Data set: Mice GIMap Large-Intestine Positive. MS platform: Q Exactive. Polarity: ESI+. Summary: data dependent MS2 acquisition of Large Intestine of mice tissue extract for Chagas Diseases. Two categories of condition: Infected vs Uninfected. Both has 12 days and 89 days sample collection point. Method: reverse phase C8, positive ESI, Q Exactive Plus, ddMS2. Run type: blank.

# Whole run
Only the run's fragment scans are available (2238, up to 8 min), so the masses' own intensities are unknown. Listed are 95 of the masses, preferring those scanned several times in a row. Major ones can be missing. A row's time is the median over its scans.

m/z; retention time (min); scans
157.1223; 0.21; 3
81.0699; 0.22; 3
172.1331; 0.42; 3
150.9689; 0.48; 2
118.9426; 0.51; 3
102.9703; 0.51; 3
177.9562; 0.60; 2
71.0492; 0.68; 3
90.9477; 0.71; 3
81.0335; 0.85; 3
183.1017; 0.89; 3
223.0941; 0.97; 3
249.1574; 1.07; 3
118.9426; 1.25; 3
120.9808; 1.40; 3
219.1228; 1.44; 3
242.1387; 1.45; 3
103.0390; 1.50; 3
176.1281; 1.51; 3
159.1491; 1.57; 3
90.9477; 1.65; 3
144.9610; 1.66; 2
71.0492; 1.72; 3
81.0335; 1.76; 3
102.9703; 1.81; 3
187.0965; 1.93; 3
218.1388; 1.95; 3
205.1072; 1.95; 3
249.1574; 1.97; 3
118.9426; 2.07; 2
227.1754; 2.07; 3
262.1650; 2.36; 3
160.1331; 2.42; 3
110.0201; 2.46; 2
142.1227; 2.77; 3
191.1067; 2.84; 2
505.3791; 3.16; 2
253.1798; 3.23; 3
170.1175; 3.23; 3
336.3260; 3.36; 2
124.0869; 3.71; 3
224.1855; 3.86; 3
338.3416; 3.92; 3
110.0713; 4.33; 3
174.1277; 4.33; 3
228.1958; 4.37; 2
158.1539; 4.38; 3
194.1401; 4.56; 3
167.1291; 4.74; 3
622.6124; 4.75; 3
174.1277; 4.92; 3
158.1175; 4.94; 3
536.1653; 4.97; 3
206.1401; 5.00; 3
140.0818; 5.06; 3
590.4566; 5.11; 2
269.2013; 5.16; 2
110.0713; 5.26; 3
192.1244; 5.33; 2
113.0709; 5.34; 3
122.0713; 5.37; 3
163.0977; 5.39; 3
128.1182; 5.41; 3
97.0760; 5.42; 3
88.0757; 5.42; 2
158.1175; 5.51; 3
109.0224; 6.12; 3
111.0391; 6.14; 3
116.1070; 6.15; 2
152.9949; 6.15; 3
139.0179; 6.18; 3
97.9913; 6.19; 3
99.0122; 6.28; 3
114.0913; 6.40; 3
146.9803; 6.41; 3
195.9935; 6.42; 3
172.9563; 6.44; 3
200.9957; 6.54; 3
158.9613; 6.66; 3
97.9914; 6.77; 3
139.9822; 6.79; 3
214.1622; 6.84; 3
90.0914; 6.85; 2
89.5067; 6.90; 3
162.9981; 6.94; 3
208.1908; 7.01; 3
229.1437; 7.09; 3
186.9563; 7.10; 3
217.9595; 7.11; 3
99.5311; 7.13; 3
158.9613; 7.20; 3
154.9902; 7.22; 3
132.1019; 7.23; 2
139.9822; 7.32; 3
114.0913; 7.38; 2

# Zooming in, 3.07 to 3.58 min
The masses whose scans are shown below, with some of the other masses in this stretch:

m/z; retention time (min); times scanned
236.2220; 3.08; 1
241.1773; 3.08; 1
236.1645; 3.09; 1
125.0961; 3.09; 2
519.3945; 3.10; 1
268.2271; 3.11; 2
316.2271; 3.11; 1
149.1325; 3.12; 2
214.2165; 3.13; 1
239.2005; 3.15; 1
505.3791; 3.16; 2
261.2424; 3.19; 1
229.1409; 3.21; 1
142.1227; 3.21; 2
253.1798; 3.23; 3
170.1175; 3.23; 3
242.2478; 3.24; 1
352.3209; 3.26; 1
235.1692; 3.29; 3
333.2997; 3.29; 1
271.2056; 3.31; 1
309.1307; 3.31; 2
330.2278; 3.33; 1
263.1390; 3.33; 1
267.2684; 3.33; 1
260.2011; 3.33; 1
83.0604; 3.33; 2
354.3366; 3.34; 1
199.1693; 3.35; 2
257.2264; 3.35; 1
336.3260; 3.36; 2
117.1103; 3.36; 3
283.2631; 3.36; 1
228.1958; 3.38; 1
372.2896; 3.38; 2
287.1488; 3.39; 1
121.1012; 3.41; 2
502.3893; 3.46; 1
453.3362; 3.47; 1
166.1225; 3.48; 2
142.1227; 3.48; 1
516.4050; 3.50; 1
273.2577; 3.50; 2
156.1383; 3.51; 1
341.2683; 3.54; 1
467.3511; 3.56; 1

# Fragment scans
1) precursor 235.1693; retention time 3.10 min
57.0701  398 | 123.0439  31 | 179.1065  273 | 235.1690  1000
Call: Ion formula C15H23O2+; adduct and structure open. (p = 1.00).
Peaks:
- 57.0701 = C4H9+
- 123.0439 = C7H7O2+
- 179.1065 = C11H15O2+ (loss of C4H8)
- 235.1690 = precursor

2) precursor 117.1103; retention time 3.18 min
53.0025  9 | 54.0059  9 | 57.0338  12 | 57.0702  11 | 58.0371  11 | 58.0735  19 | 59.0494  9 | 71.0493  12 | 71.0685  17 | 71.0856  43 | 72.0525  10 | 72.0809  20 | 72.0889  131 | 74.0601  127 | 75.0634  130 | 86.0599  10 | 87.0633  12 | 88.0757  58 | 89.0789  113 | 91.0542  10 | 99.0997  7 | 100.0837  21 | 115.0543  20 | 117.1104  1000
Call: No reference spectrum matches. No formula scored well. Mass differences fit NH3 to 100.0837, C2H4 to 89.0789, C3H6 to 75.0634, CH3NO to 72.0889.

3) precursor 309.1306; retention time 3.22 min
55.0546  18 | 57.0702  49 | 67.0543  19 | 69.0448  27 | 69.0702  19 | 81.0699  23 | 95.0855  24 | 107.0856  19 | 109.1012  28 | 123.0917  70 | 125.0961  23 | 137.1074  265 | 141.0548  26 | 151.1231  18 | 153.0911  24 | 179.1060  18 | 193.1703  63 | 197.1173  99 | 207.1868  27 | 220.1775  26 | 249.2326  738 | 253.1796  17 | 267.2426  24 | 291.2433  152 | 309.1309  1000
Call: Best ion formula, uncertain: C14H22NaO6+. This scan alone may not settle the call. Much of the strong signal is not assigned to this ion.

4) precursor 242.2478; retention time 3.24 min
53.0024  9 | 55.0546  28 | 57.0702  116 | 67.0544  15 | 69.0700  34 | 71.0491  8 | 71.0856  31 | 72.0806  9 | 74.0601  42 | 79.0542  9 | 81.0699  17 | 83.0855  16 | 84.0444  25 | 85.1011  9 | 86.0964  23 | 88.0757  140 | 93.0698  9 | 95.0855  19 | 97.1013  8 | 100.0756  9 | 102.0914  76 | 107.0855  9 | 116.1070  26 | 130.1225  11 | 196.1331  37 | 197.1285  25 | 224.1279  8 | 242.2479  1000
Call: [M+H]+ of C15H31NO; a weak lead is Pentadecanamide, CCCCCCCCCCCCCCC(N)=O or something close to it. (p = 0.52). Class: Fatty Acyls.
Possible structures for C15H31NO [M+H]+ (probability):
- Pentadecanamide, CCCCCCCCCCCCCCC(N)=O 0.29
- other 0.71
Peaks:
- 55.0546 = C4H7+
- 57.0702 = C4H9+
- 67.0544 = C5H7+
- 69.0700 = C5H9+
- 71.0491 = C4H7O+
- 71.0856 = C5H11+
- 72.0806 = C4H10N+
- 74.0601 = C3H8NO+
- 79.0542 = C6H7+
- 81.0699 = C6H9+
- 83.0855 = C6H11+
- 85.1011 = C6H13+
- 86.0964 = C5H12N+
- 88.0757 = C4H10NO+
- 93.0698 = C7H9+
- 95.0855 = C7H11+
- 97.1013 = C7H13+
- 100.0756 = C5H10NO+
- 102.0914 = C5H12NO+
- 107.0855 = C8H11+
- 116.1070 = C6H14NO+
- 130.1225 = C7H16NO+
- 242.2479 = precursor

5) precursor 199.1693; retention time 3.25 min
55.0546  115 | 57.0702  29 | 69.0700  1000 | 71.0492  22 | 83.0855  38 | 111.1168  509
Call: Ion formula C12H23O2+; adduct and structure open. (p = 1.00).
Peaks:
- 55.0546 = C4H7+
- 69.0700 = C5H9+
- 111.1168 = C8H15+ (loss of C4H8O2)

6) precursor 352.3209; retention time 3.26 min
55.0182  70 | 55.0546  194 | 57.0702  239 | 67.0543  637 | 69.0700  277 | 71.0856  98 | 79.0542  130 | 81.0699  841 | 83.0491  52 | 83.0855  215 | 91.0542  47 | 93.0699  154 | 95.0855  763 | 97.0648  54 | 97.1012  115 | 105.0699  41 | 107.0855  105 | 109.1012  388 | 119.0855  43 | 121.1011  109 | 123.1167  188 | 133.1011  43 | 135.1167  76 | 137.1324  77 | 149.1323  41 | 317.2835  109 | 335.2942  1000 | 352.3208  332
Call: A weak lead: FA 22:3, C22H38O2, [M+NH4]+. (p = 0.51).
Peaks:
- 55.0182 = C3H3O+
- 55.0546 = C4H7+
- 57.0702 = C4H9+
- 67.0543 = C5H7+
- 69.0700 = C5H9+
- 71.0856 = C5H11+
- 79.0542 = C6H7+
- 81.0699 = C6H9+
- 83.0491 = C5H7O+
- 83.0855 = C6H11+
- 91.0542 = C7H7+
- 93.0699 = C7H9+
- 95.0855 = C7H11+
- 97.0648 = C6H9O+
- 97.1012 = C7H13+
- 105.0699 = C8H9+
- 107.0855 = C8H11+
- 109.1012 = C8H13+
- 119.0855 = C9H11+
- 121.1011 = C9H13+
- 123.1167 = C9H15+
- 133.1011 = C10H13+
- 135.1167 = C10H15+
- 137.1324 = C10H17+
- 149.1323 = C11H17+
- 317.2835 = C22H37O+ (loss of H2O + NH3)
- 335.2942 = C22H39O2+ (loss of NH3)
- 352.3208 = precursor

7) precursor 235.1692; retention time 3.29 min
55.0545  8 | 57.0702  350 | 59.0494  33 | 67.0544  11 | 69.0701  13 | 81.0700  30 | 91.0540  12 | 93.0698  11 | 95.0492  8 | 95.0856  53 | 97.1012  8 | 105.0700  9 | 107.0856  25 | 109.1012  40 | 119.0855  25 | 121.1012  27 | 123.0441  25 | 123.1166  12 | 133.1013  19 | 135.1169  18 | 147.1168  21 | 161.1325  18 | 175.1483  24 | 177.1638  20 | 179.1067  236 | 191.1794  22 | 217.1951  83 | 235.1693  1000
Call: Ion C15H23O2+, likely [M+H]+ of C15H22O2; structure open. (p = 0.98).
Possible structures for C15H22O2 [M+H]+ (probability):
- 3,5-Ditert-butyl-4-hydroxybenzaldehyde, CC(C)(C)c1cc(C=O)cc(C(C)(C)C)c1O 0.11
- 3,5-Di-tert-butylsalicylaldehyde, CC(C)(C)c1cc(C=O)c(O)c(C(C)(C)C)c1 0.11
- 3,5-Di-tert-butylbenzoic acid, CC(C)(C)c1cc(C(=O)O)cc(C(C)(C)C)c1 0.04
- other 0.74
Peaks:
- 57.0702 = C4H9+
- 59.0494 = C3H7O+
- 81.0700 = C6H9+
- 95.0856 = C7H11+
- 107.0856 = C8H11+
- 109.1012 = C8H13+
- 119.0855 = C9H11+
- 121.1012 = C9H13+
- 123.0441 = C7H7O2+
- 133.1013 = C10H13+
- 135.1169 = C10H15+
- 147.1168 = C11H15+ (loss of C4H8O2)
- 161.1325 = C12H17+ (loss of C3H6O2)
- 175.1483 = C13H19+ (loss of C2H4O2)
- 177.1638 = C13H21+ (loss of C2H2O2)
- 179.1067 = C11H15O2+ (loss of C4H8)
- 191.1794 = C14H23+ (loss of CO2)
- 235.1693 = precursor

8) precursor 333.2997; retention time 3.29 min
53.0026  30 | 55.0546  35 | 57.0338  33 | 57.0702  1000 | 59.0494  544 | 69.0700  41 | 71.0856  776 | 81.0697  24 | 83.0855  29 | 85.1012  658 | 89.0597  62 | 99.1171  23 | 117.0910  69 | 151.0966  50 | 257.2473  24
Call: Ion C19H41O4+, likely [M+H]+ of C19H40O4; structure open. (p = 0.98).
Peaks:
- 57.0702 = C4H9+
- 59.0494 = C3H7O+
- 69.0700 = C5H9+
- 71.0856 = C5H11+
- 85.1012 = C6H13+
- 117.0910 = C6H13O2+
- 151.0966 = C6H15O4+

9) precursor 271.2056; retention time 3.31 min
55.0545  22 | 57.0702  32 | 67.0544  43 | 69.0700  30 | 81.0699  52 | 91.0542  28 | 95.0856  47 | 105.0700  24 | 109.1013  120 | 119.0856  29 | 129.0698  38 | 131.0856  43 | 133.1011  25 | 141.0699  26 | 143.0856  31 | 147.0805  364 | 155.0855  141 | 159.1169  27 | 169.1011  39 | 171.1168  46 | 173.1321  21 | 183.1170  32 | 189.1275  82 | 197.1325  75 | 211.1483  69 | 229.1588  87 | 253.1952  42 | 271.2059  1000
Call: Ion C19H27O+, likely [M+H]+ of C19H26O; structure open. (p = 0.78).
Possible structures for C19H26O [M+H]+ (probability):
- CC(C)c1ccc2c(c1)C(=O)CC1C(C)CCCC21C (in silico) 0.18
- 1,1,4a-trimethyl-7-propan-2-yl-3,4-dihydro-2H-fluoren-9-ol, CC(C)c1ccc2c(c1)C(O)=C1C(C)(C)CCCC12C 0.05
- other 0.77
Peaks:
- 55.0545 = C4H7+
- 57.0702 = C4H9+
- 67.0544 = C5H7+
- 69.0700 = C5H9+
- 81.0699 = C6H9+
- 91.0542 = C7H7+
- 95.0856 = C7H11+
- 105.0700 = C8H9+
- 109.1013 = C8H13+
- 119.0856 = C9H11+
- 129.0698 = C10H9+
- 131.0856 = C10H11+
- 133.1011 = C10H13+
- 141.0699 = C11H9+
- 143.0856 = C11H11+
- 147.0805 = C10H11O+
- 155.0855 = C12H11+
- 159.1169 = C12H15+
- 169.1011 = C13H13+
- 171.1168 = C13H15+
- 173.1321 = C13H17+ (loss of C6H10O)
- 183.1170 = C14H15+ (loss of C5H12O)
- 189.1275 = C13H17O+ (loss of C6H10)
- 197.1325 = C15H17+ (loss of C4H10O)
- 211.1483 = C16H19+ (loss of C3H8O)
- 229.1588 = C16H21O+ (loss of C3H6)
- 253.1952 = C19H25+ (loss of H2O)
- 271.2059 = precursor

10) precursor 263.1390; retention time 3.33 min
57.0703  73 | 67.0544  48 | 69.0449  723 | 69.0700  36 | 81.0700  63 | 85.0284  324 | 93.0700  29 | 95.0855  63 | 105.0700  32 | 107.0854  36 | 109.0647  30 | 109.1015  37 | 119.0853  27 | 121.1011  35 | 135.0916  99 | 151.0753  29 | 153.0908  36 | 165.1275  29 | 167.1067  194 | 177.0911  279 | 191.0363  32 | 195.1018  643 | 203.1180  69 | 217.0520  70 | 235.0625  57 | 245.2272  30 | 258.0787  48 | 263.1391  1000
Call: Ion formula C14H19N2O3+; adduct and structure open. (p = 0.99).
Peaks:
- 57.0703 = C4H9+
- 67.0544 = C5H7+
- 69.0449 = C3H5N2+
- 69.0700 = C5H9+
- 81.0700 = C6H9+
- 85.0284 = C4H5O2+
- 93.0700 = C7H9+
- 95.0855 = C7H11+
- 105.0700 = C8H9+
- 107.0854 = C8H11+
- 109.0647 = C7H9O+
- 109.1015 = C8H13+
- 121.1011 = C9H13+
- 135.0916 = C8H11N2+
- 151.0753 = C9H11O2+
- 153.0908 = C9H13O2+
- 165.1275 = C11H17O+ (loss of C3H2N2O2)
- 167.1067 = C10H15O2+ (loss of C4H4N2O)
- 177.0911 = C11H13O2+ (loss of C3H6N2O)
- 195.1018 = C11H15O3+ (loss of C3H4N2)
- 203.1180 = C12H15N2O+ (loss of C2H4O2)
- 263.1391 = precursor

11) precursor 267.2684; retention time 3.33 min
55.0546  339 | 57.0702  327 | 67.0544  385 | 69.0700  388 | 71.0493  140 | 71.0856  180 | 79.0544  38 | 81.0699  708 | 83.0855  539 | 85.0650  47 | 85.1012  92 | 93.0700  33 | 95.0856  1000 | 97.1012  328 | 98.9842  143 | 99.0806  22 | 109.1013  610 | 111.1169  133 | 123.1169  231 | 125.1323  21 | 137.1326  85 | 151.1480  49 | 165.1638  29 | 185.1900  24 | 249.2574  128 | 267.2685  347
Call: Ion formula C18H35O+; adduct and structure open. (p = 1.00). Class: Fatty Acyls.
Peaks:
- 55.0546 = C4H7+
- 57.0702 = C4H9+
- 67.0544 = C5H7+
- 69.0700 = C5H9+
- 71.0493 = C4H7O+
- 71.0856 = C5H11+
- 81.0699 = C6H9+
- 83.0855 = C6H11+
- 85.0650 = C5H9O+
- 85.1012 = C6H13+
- 95.0856 = C7H11+
- 97.1012 = C7H13+
- 109.1013 = C8H13+
- 111.1169 = C8H15+
- 123.1169 = C9H15+
- 137.1326 = C10H17+
- 151.1480 = C11H19+
- 249.2574 = C18H33+ (loss of H2O)
- 267.2685 = precursor

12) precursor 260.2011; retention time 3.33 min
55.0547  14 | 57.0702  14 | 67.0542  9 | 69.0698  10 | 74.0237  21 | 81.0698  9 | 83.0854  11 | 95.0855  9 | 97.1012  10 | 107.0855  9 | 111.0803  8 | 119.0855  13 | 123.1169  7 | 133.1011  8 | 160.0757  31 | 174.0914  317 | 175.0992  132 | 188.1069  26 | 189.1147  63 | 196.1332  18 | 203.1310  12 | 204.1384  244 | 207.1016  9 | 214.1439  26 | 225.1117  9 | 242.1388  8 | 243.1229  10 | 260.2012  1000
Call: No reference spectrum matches. Ranked ion formulas (unconfirmed): C17H26NO+, score 0.87. Under C17H26NO+: assigned ions: 204.1384 C13H18NO+, 188.1069 C12H14NO+, 174.0914 C11H12NO+, 160.0757 C10H10NO+, 119.0855 C9H11+, 57.0702 C4H9+, 55.0547 C4H7+. Mass differences fit C4H8 to 204.1384.

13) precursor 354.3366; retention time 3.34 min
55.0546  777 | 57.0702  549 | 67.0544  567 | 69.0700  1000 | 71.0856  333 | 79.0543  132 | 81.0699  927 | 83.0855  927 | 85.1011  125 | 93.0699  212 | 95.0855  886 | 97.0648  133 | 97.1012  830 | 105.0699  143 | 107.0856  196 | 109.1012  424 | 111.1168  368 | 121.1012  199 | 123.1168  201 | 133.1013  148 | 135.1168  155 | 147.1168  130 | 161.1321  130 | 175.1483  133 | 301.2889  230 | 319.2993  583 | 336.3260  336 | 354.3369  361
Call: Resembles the [M+H]+ spectrum of FA 22:1 amide (m/z 338.3417); the precursor differs by +O. That gives C22H43NO2 ([M+H]+). Likely change: an extra oxygen (hydroxylated or oxidized form). The link is tentative.
Peaks:
- 55.0546 = C4H7+
- 57.0702 = C4H9+
- 67.0544 = C5H7+
- 69.0700 = C5H9+
- 71.0856 = C5H11+
- 79.0543 = C6H7+
- 81.0699 = C6H9+
- 83.0855 = C6H11+
- 85.1011 = C6H13+
- 93.0699 = C7H9+
- 95.0855 = C7H11+
- 97.0648 = C6H9O+
- 97.1012 = C7H13+
- 107.0856 = C8H11+
- 109.1012 = C8H13+
- 111.1168 = C8H15+
- 121.1012 = C9H13+
- 123.1168 = C9H15+
- 135.1168 = C10H15+
- 319.2993 = C22H39O+ (loss of H2O + NH3)
- 354.3369 = precursor

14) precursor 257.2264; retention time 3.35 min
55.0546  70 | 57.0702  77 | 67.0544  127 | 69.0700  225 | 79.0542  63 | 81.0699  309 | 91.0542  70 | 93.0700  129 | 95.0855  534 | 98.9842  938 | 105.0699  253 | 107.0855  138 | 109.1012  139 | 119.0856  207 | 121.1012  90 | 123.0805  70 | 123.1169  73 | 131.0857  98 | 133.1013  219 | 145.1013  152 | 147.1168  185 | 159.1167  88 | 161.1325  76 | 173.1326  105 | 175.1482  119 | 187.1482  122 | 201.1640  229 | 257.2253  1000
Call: Ion formula C19H29+; adduct and structure open. (p = 1.00).
Peaks:
- 55.0546 = C4H7+
- 57.0702 = C4H9+
- 67.0544 = C5H7+
- 69.0700 = C5H9+
- 79.0542 = C6H7+
- 81.0699 = C6H9+
- 91.0542 = C7H7+
- 93.0700 = C7H9+
- 95.0855 = C7H11+
- 105.0699 = C8H9+
- 107.0855 = C8H11+
- 109.1012 = C8H13+
- 119.0856 = C9H11+
- 121.1012 = C9H13+
- 123.1169 = C9H15+
- 131.0857 = C10H11+
- 133.1013 = C10H13+
- 145.1013 = C11H13+
- 147.1168 = C11H15+
- 159.1167 = C12H15+ (loss of C7H14)
- 161.1325 = C12H17+ (loss of C7H12)
- 173.1326 = C13H17+ (loss of C6H12)
- 175.1482 = C13H19+ (loss of C6H10)
- 187.1482 = C14H19+ (loss of C5H10)
- 201.1640 = C15H21+ (loss of C4H8)
- 257.2253 = precursor

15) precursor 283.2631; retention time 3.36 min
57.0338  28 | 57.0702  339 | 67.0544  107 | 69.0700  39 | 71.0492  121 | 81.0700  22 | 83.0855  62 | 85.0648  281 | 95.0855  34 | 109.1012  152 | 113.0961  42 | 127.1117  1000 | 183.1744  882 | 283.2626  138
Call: Ion C18H35O2+, likely [M+H]+ of C18H34O2; structure open. (p = 0.94). Class: Organooxygen compounds.
Possible structures for C18H34O2 [M+H]+ (probability):
- 2,2,5,8,11,11-hexamethyldodecane-3,10-dione, CC(CCC(C)CC(=O)C(C)(C)C)CC(=O)C(C)(C)C 0.07
- octadecane-5,9-dione, CCCCCCCCCC(=O)CCCC(=O)CCCC 0.04
- CCCCCCCC(=O)CCCCCC(=O)CCCC (in silico) 0.04
- CCCCCCCCC(=O)CC(C)CC(=O)CCCC (in silico) 0.03
- other 0.82
Peaks:
- 57.0702 = C4H9+
- 67.0544 = C5H7+
- 71.0492 = C4H7O+
- 83.0855 = C6H11+
- 85.0648 = C5H9O+
- 109.1012 = C8H13+
- 113.0961 = C7H13O+
- 127.1117 = C8H15O+
- 183.1744 = C12H23O+
- 283.2626 = precursor

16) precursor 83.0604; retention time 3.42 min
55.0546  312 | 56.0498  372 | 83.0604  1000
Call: Ion C4H7N2+, likely [M+H]+ of C4H6N2; structure open. (p = 0.93).
Possible structures for C4H6N2 [M+H]+ (probability):
- Fomepizole, Cc1cn[nH]c1 0.19
- 4-methylimidazole, Cc1cnc[nH]1 0.05
- N-methylpyrazole, Cn1cccn1 0.04
- 5-methyl-1H-pyrazole, Cc1ccn[nH]1 0.03
- 1-Methylimidazole, Cn1ccnc1 0.03
- other 0.66
Peaks:
- 56.0498 = C3H6N+ (loss of HCN)
- 83.0604 = precursor

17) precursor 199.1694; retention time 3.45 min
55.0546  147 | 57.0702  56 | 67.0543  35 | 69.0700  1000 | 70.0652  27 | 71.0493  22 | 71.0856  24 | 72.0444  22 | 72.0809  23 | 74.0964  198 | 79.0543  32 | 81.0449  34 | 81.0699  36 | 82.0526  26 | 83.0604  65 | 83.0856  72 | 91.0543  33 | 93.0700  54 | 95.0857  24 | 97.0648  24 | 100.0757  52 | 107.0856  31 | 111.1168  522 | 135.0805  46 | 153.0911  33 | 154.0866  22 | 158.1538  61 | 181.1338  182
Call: Ion C12H23O2+, likely [M+H]+ of C12H22O2; structure open. (p = 0.86).
Peaks:
- 55.0546 = C4H7+
- 57.0702 = C4H9+
- 69.0700 = C5H9+
- 83.0856 = C6H11+
- 93.0700 = C7H9+
- 111.1168 = C8H15+ (loss of C4H8O2)

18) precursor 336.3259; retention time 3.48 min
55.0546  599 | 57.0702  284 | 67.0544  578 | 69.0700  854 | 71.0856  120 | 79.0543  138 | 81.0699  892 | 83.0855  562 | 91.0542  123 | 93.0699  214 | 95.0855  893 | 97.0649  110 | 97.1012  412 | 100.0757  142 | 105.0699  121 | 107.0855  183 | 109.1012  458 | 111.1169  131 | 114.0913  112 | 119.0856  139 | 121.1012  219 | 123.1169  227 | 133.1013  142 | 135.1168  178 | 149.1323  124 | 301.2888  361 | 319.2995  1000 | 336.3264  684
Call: Elutes with scan 13, and together they fit one molecule, C22H43NO2, as [M+H]+ there and [M+H-H2O]+ here. Going by this scan only: A weak lead: FA 22:2 amide, C22H41NO, [M+H]+. (p = 0.61).
Peaks:
- 55.0546 = C4H7+
- 57.0702 = C4H9+
- 67.0544 = C5H7+
- 69.0700 = C5H9+
- 71.0856 = C5H11+
- 79.0543 = C6H7+
- 81.0699 = C6H9+
- 83.0855 = C6H11+
- 91.0542 = C7H7+
- 93.0699 = C7H9+
- 95.0855 = C7H11+
- 97.0649 = C6H9O+
- 97.1012 = C7H13+
- 100.0757 = C5H10NO+
- 105.0699 = C8H9+
- 107.0855 = C8H11+
- 109.1012 = C8H13+
- 111.1169 = C8H15+
- 114.0913 = C6H12NO+
- 119.0856 = C9H11+
- 121.1012 = C9H13+
- 123.1169 = C9H15+
- 133.1013 = C10H13+
- 135.1168 = C10H15+
- 149.1323 = C11H17+
- 301.2888 = C22H37+ (loss of H2O + NH3)
- 319.2995 = C22H39O+ (loss of NH3)
- 336.3264 = precursor

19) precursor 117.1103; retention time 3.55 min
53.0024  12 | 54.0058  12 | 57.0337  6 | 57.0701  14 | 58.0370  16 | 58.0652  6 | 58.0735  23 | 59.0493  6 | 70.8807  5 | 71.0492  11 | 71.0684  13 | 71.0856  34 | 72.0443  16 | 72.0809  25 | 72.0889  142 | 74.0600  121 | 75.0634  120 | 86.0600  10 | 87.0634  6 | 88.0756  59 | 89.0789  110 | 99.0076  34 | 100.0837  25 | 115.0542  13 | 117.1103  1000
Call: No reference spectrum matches. No formula scored well. Mass differences fit NH3 to 100.0837, C2H4 to 89.0789, C3H6 to 75.0634, CH3NO to 72.0889.

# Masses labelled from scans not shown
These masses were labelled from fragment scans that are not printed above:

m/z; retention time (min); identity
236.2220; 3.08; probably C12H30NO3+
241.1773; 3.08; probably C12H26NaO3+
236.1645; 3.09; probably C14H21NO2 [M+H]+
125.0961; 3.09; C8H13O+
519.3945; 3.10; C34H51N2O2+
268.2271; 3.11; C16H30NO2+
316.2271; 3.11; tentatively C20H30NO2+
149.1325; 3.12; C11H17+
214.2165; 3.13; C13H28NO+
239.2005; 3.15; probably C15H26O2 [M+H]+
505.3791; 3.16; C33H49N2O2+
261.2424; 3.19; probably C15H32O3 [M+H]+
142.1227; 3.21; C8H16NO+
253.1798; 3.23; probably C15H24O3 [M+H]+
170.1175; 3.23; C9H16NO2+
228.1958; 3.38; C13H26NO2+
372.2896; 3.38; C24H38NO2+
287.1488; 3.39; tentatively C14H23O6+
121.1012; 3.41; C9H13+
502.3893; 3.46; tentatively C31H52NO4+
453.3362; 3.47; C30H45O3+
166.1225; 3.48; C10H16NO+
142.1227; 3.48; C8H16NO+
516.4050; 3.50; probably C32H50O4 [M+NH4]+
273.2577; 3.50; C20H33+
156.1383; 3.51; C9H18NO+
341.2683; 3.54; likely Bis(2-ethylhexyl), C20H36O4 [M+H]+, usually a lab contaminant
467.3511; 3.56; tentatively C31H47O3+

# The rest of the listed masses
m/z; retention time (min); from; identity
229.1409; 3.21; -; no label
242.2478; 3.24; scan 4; tentatively Pentadecanamide or an isomer, C15H31NO [M+H]+
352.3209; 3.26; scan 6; tentatively FA 22:3, C22H38O2 [M+NH4]+
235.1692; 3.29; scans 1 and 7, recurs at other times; probably C15H22O2 [M+H]+ (perhaps background, or a peak's tail)
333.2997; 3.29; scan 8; probably C19H40O4 [M+H]+
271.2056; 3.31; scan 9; probably C19H26O [M+H]+
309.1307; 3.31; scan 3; tentatively C14H22NaO6+ (the spectrum may be mixed)
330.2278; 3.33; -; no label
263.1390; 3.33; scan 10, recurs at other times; C14H19N2O3+ (perhaps background, or a peak's tail)
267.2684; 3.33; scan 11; C18H35O+
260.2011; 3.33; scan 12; no label
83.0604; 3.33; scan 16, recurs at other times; probably C4H6N2 [M+H]+ (perhaps background, or a peak's tail)
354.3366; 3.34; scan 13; probably C22H43NO2 [M+H]+
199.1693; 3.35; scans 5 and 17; probably C12H22O2 [M+H]+
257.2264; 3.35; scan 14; C19H29+
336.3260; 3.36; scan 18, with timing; tentatively FA 22:2 amide, C22H41NO [M+H]+, usually a lab contaminant, though it may just be [M+H-H2O]+ of the molecule that gives 354.3366 (C22H43NO2)
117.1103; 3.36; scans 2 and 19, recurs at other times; no label (perhaps background, or a peak's tail)
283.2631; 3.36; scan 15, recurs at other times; probably C18H34O2 [M+H]+ (perhaps background, or a peak's tail)